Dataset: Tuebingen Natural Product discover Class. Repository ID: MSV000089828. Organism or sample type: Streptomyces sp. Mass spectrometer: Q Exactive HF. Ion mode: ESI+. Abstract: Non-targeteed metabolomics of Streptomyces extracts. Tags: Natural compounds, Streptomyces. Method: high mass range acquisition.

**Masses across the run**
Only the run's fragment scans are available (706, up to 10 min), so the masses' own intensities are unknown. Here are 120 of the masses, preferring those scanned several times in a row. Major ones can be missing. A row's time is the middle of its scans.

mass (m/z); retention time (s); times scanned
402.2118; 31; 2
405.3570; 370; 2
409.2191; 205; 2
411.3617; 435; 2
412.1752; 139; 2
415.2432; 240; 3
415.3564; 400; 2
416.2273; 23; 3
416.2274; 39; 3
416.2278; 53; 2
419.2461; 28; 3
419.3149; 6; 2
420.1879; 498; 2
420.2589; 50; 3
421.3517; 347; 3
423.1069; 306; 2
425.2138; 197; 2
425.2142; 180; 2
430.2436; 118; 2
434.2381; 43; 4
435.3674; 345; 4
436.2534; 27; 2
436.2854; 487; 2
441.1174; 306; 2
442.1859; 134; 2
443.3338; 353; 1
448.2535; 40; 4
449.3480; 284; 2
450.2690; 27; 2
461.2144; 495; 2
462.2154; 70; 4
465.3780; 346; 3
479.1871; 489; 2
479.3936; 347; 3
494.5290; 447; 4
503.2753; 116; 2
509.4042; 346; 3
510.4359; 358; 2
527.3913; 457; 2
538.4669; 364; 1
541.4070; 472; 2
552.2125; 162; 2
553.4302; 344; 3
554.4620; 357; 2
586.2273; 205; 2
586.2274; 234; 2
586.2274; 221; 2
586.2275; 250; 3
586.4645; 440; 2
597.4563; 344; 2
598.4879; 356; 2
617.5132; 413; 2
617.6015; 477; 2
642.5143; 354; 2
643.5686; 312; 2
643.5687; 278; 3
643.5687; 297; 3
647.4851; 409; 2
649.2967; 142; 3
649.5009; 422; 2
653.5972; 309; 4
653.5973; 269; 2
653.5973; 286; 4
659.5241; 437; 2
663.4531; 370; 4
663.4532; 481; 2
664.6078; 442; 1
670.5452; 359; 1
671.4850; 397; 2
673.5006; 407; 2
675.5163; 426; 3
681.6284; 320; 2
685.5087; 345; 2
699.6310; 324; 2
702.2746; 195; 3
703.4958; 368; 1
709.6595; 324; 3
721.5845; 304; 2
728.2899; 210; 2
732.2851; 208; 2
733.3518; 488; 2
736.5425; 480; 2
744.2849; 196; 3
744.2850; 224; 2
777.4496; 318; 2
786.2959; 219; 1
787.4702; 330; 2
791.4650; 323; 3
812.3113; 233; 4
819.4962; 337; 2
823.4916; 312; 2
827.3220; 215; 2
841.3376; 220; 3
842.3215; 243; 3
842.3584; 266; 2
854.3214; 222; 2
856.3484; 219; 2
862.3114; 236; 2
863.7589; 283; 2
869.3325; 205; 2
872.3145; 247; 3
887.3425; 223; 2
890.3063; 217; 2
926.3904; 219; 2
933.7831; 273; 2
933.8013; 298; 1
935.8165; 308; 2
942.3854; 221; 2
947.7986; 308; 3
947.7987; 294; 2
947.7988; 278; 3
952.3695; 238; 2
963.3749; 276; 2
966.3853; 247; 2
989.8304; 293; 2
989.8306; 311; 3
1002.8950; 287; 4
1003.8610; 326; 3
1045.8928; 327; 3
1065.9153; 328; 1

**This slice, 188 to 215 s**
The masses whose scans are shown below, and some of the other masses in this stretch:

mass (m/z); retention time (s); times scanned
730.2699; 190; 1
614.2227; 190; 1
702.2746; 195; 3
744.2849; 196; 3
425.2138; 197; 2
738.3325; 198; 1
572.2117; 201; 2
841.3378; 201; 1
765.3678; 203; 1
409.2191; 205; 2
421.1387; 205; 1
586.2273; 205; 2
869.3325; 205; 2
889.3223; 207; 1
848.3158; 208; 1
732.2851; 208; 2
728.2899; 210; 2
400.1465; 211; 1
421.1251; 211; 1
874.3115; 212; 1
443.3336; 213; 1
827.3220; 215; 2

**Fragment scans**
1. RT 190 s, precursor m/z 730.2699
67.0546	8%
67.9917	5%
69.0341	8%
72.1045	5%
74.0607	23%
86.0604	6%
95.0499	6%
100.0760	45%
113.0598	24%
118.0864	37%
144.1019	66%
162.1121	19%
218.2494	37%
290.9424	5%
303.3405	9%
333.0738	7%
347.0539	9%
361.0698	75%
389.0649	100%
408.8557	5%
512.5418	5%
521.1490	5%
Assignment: Likely formula C36H43NO15 ([M+H]+, ion C36H44NO15+).
Peak formulas, by exact mass:
162.1121 C7H16NO3+
144.1019 C7H14NO2+
118.0864 C5H12NO2+
113.0598 C6H9O2+
100.0760 C5H10NO+
95.0499 C6H7O+
86.0604 C4H8NO+
74.0607 C3H8NO+
69.0341 C4H5O+
67.0546 C5H7+

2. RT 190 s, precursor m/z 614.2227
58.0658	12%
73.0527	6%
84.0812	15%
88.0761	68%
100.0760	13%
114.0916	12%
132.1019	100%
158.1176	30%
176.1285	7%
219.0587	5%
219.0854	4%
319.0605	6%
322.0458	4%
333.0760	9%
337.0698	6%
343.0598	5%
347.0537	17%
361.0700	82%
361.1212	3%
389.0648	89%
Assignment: Likely formula C31H35NO12 ([M+H]+, ion C31H36NO12+).
Peak formulas, by exact mass:
333.0760 C20H13O5+
319.0605 C19H11O5+
176.1285 C8H18NO3+
158.1176 C8H16NO2+
132.1019 C6H14NO2+
114.0916 C6H12NO+
100.0760 C5H10NO+
88.0761 C4H10NO+
84.0812 C5H10N+
58.0658 C3H8N+
Possible structures for C31H35NO12 [M+H]+ (probability):
COC(=O)C1c2cc3c(c(O)c2C(OC2CC(N(C)C)C(O)C(C)O2)CC1(O)CC(C)=O)C(=O)c1c(O)ccc(O)c1C3=O: 0.16
COC(=O)C1c2c(O)c3c(c(O)c2C(OC2CC(N(C)C)C(O)C(C)O2)CC1(O)CC(C)=O)C(=O)c1c(O)cccc1C3=O (in silico): 0.05
not listed: 0.79

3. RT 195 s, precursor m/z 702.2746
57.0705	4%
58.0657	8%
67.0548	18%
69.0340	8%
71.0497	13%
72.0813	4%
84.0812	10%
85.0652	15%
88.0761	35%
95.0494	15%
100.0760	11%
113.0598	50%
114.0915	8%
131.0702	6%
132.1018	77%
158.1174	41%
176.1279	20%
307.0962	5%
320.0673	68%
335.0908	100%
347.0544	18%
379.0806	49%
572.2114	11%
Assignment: Likely formula C35H43NO14 ([M+H]+, ion C35H44NO14+).
Peak formulas, by exact mass:
572.2114 C26H36O14+•
307.0962 C19H15O4+
176.1279 C8H18NO3+
158.1174 C8H16NO2+
132.1018 C6H14NO2+
131.0702 C6H11O3+
114.0915 C6H12NO+
113.0598 C6H9O2+
100.0760 C5H10NO+
95.0494 C6H7O+
88.0761 C4H10NO+
85.0652 C5H9O+
84.0812 C5H10N+
71.0497 C4H7O+
69.0340 C4H5O+
67.0548 C5H7+
58.0657 C3H8N+
57.0705 C4H9+

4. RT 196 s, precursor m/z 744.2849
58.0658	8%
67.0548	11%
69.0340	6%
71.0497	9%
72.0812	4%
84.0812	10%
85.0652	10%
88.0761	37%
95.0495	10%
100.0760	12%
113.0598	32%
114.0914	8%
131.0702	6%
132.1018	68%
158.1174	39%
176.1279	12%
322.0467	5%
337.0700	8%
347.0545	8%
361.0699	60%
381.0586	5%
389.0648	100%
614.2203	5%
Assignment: Likely formula C37H45NO15 ([M+H]+, ion C37H46NO15+). Likely class: Anthracyclines.
Peak formulas, by exact mass:
347.0545 C20H11O6+
176.1279 C8H18NO3+
158.1174 C8H16NO2+
132.1018 C6H14NO2+
131.0702 C6H11O3+
114.0914 C6H12NO+
113.0598 C6H9O2+
100.0760 C5H10NO+
95.0495 C6H7O+
88.0761 C4H10NO+
85.0652 C5H9O+
84.0812 C5H10N+
72.0812 C4H10N+
71.0497 C4H7O+
69.0340 C4H5O+
67.0548 C5H7+
58.0658 C3H8N+
Possible structures for C37H45NO15 [M+H]+ (probability):
COC(=O)C1c2cc3c(c(O)c2C(OC2CC(N(C)C)C(OC4CC(O)C(O)C(C)O4)C(C)O2)CC1(O)CC(C)=O)C(=O)c1c(O)ccc(O)c1C3=O (in silico): 0.07
COC(=O)C1c2c(O)c3c(c(O)c2C(OC2CC(N(C)C)C(OC4CC(O)C(O)C(C)O4)C(C)O2)CC1(O)CC(C)=O)C(=O)c1c(O)cccc1C3=O (in silico): 0.03
not listed: 0.90

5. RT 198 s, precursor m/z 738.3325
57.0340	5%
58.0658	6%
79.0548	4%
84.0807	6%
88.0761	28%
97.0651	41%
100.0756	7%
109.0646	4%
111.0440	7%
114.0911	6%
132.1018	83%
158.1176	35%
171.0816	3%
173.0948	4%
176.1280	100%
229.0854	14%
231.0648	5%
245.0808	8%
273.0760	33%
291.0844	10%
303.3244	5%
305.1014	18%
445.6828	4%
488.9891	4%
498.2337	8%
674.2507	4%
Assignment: Low-mass fragments fit 158.1176 C8H16NO2+, 132.1018 C6H14NO2+, 114.0911 C6H12NO+, 111.0440 C6H7O2+, 100.0756 C5H10NO+, 97.0651 C6H9O+, 88.0761 C4H10NO+, 84.0807 C5H10N+, 57.0340 C3H5O+. No confident formula. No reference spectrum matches.

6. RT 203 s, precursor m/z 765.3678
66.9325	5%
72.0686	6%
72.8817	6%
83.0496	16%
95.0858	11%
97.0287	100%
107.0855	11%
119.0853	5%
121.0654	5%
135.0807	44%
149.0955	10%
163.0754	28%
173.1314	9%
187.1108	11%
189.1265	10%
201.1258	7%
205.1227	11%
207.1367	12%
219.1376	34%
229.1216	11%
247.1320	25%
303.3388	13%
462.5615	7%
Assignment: Low-mass fragments fit 135.0807 C9H11O+, 121.0654 C8H9O+, 119.0853 C9H11+, 107.0855 C8H11+, 97.0287 C5H5O2+, 95.0858 C7H11+, 83.0496 C5H7O+. No confident formula. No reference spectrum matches.

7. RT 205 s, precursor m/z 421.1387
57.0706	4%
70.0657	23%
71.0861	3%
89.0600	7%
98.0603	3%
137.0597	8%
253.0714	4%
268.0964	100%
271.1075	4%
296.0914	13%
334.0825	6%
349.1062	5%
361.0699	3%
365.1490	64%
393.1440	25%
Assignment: Losses from the precursor: CO to 393.1440. Low-mass fragments fit 89.0600 C4H9O2+, 70.0657 C4H8N+. Candidate ion formulas, none certain: C15H25N4O8S+ 0.12. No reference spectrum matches.

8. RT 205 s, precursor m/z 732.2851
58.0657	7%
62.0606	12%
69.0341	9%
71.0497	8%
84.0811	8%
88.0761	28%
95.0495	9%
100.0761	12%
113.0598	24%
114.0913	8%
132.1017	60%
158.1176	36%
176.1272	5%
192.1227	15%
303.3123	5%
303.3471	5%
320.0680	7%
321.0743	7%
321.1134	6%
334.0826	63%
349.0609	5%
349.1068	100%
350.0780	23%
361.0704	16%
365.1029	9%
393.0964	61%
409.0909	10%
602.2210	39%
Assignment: Likely formula C36H45NO15 ([M+H]+, ion C36H46NO15+). Likely class: Anthracyclines.
Peak formulas, by exact mass:
602.2210 C27H38O15+•
393.0964 C22H17O7+
365.1029 C21H17O6+
361.0704 C21H13O6+
350.0780 C20H14O6+•
349.1068 C21H17O5+
349.0609 C9H17O14+
321.1134 C20H17O4+
192.1227 C8H18NO4+
158.1176 C8H16NO2+
132.1017 C6H14NO2+
114.0913 C6H12NO+
113.0598 C6H9O2+
100.0761 C5H10NO+
95.0495 C6H7O+
88.0761 C4H10NO+
84.0811 C5H10N+
71.0497 C4H7O+
69.0341 C4H5O+
62.0606 C2H8NO+
58.0657 C3H8N+

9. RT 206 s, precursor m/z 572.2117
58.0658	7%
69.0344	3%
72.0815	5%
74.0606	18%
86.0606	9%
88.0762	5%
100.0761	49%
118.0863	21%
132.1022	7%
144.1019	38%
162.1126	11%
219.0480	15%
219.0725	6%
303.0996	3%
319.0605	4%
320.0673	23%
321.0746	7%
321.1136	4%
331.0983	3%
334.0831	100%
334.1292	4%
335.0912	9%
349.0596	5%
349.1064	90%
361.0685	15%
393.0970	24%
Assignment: Likely formula C29H33NO11 ([M+H]+, ion C29H34NO11+). Likely class: Anthracyclines.
Peak formulas, by exact mass:
393.0970 C22H17O7+
335.0912 C20H15O5+
334.0831 C20H14O5+•
321.1136 C20H17O4+
319.0605 C19H11O5+
162.1126 C7H16NO3+
144.1019 C7H14NO2+
132.1022 C6H14NO2+
118.0863 C5H12NO2+
100.0761 C5H10NO+
88.0762 C4H10NO+
86.0606 C4H8NO+
74.0606 C3H8NO+
72.0815 C4H10N+
58.0658 C3H8N+

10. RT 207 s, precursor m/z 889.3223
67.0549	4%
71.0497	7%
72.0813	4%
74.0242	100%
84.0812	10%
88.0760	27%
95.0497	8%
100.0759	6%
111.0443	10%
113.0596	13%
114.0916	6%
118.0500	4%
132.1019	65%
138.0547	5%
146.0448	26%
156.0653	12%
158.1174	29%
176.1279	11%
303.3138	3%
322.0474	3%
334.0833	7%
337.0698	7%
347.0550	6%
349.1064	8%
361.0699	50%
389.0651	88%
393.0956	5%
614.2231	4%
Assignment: Low-mass fragments fit 158.1174 C8H16NO2+, 156.0653 C7H10NO3+, 146.0448 C5H8NO4+, 132.1019 C6H14NO2+, 114.0916 C6H12NO+, 113.0596 C6H9O2+, 111.0443 C6H7O2+, 100.0759 C5H10NO+, 95.0497 C6H7O+, 88.0760 C4H10NO+, 84.0812 C5H10N+, 74.0242 C2H4NO2+. No confident formula. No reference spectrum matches.

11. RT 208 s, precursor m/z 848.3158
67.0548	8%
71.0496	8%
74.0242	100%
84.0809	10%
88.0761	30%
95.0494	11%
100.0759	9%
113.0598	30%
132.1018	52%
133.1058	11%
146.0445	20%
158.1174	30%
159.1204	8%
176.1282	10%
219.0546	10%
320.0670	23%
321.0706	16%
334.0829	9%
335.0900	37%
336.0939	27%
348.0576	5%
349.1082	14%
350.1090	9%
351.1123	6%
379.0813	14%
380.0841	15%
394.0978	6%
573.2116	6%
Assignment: Low-mass fragments fit 158.1174 C8H16NO2+, 132.1018 C6H14NO2+, 113.0598 C6H9O2+, 100.0759 C5H10NO+, 95.0494 C6H7O+, 88.0761 C4H10NO+, 84.0809 C5H10N+, 74.0242 C2H4NO2+, 71.0496 C4H7O+, 67.0548 C5H7+. No confident formula. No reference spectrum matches.

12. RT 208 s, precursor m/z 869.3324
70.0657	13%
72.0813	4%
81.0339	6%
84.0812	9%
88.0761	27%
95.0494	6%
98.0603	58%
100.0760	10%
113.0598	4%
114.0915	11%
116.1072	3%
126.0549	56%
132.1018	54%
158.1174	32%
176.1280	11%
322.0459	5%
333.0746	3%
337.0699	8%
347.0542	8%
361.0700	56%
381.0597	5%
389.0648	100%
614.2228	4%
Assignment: Low-mass fragments fit 158.1174 C8H16NO2+, 132.1018 C6H14NO2+, 126.0549 C6H8NO2+, 114.0915 C6H12NO+, 100.0760 C5H10NO+, 98.0603 C5H8NO+, 95.0494 C6H7O+, 88.0761 C4H10NO+, 84.0812 C5H10N+, 81.0339 C5H5O+, 70.0657 C4H8N+. No confident formula. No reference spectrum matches.

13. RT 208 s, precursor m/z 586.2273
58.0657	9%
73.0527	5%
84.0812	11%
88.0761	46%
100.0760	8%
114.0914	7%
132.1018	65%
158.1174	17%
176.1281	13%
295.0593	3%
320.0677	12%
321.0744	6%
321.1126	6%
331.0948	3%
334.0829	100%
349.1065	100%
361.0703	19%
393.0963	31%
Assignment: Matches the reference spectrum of Pyrromycin. Formula C30H35NO11, ion [M+H]+, structure CCC1(O)CC(OC2CC(N(C)C)C(O)C(C)O2)c2c(cc3c(c2O)C(=O)c2c(O)ccc(O)c2C3=O)C1C(=O)OC.
Peak formulas, by exact mass:
393.0963 C22H17O7+
349.1065 C21H17O5+
321.1126 C20H17O4+
320.0677 C19H12O5+•
176.1281 C8H18NO3+ (*OC1CC(N(C)C)C(O)C(C)O1)
158.1174 C8H16NO2+ (*C1CC(N(C)C)C(O)C(C)O1)
132.1018 C6H14NO2+
114.0914 C6H12NO+
100.0760 C5H10NO+
88.0761 C4H10NO+
84.0812 C5H10N+
58.0657 C3H8N+

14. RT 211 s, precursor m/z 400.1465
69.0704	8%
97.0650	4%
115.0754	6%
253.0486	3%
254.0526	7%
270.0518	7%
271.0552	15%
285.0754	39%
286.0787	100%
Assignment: Low-mass fragments fit 115.0754 C6H11O2+, 69.0704 C5H9+. No confident formula. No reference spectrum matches.

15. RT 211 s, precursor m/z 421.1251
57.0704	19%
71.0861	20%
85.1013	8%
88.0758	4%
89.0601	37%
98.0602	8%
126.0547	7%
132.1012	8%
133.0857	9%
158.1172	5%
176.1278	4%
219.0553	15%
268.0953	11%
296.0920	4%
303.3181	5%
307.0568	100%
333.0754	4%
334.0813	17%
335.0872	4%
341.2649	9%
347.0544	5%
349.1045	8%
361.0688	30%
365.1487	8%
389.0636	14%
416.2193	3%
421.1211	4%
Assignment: Low-mass fragments fit 133.0857 C6H13O3+, 126.0547 C6H8NO2+, 98.0602 C5H8NO+, 89.0601 C4H9O2+, 85.1013 C6H13+, 71.0861 C5H11+. No confident formula. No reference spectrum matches.

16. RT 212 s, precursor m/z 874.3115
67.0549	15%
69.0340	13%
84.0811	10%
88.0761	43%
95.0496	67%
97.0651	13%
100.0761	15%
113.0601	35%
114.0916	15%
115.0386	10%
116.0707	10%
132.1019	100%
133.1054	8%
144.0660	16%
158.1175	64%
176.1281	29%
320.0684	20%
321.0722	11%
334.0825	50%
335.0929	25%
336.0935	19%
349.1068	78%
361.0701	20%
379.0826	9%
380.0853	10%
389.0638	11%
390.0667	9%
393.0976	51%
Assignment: Low-mass fragments fit 158.1175 C8H16NO2+, 144.0660 C6H10NO3+, 132.1019 C6H14NO2+, 116.0707 C5H10NO2+, 114.0916 C6H12NO+, 113.0601 C6H9O2+, 100.0761 C5H10NO+, 97.0651 C6H9O+, 95.0496 C6H7O+, 88.0761 C4H10NO+, 84.0811 C5H10N+, 69.0340 C4H5O+. No confident formula. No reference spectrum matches.

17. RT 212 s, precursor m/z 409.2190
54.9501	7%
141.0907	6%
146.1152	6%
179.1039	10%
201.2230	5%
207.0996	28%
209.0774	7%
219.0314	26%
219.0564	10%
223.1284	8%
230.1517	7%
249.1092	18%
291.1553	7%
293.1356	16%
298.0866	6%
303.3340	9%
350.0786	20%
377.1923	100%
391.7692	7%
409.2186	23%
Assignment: The ion is C20H34NaO7+. This scan alone may not settle the call.

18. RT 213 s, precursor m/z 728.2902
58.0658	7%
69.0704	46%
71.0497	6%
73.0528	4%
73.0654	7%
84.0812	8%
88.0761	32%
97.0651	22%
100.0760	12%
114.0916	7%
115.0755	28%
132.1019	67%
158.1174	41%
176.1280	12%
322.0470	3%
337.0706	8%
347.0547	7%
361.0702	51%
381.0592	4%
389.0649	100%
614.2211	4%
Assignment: Candidate ion formulas, none certain: C37H46NO14+ 0.53. If C37H46NO14+: assigned ions: 389.0649 C22H13O7+, 361.0702 C21H13O6+, 347.0547 C20H11O6+, 337.0706 C19H13O6+, 176.1280 C8H18NO3+, 158.1174 C8H16NO2+, 115.0755 C6H11O2+, 97.0651 C6H9O+, 73.0654 C4H9O+, 71.0497 C4H7O+, 69.0704 C5H9+. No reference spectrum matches.

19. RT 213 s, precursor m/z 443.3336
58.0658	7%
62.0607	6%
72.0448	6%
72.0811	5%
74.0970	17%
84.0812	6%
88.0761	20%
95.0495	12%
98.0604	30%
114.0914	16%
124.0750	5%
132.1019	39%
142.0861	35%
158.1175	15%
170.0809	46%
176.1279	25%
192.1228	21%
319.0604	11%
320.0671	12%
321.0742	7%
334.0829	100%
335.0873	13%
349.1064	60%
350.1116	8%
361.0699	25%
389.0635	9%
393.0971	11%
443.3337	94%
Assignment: Low-mass fragments fit 170.0809 C8H12NO3+, 158.1175 C8H16NO2+, 142.0861 C7H12NO2+, 132.1019 C6H14NO2+, 114.0914 C6H12NO+, 98.0604 C5H8NO+, 95.0495 C6H7O+, 88.0761 C4H10NO+, 84.0812 C5H10N+, 74.0970 C4H12N+, 72.0811 C4H10N+, 72.0448 C3H6NO+. No confident formula. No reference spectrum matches.

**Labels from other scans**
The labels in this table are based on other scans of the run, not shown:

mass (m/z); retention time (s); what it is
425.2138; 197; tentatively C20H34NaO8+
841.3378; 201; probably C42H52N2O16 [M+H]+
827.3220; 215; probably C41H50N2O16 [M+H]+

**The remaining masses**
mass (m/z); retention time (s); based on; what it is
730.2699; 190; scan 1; probably C36H43NO15 [M+H]+
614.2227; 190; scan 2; probably C31H35NO12 [M+H]+
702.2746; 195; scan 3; probably C35H43NO14 [M+H]+
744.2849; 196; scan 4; probably C37H45NO15 [M+H]+
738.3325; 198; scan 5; unlabelled
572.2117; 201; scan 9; probably C29H33NO11 [M+H]+
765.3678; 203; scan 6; unlabelled
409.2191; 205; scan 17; probably C20H34NaO7+
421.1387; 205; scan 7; unlabelled
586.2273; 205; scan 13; putatively Pyrromycin, C30H35NO11 [M+H]+
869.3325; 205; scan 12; unlabelled
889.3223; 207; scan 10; unlabelled
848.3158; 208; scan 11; unlabelled
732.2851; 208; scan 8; probably C36H45NO15 [M+H]+
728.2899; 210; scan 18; unlabelled
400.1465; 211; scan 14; unlabelled
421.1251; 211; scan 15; unlabelled
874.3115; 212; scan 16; unlabelled
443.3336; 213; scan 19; unlabelled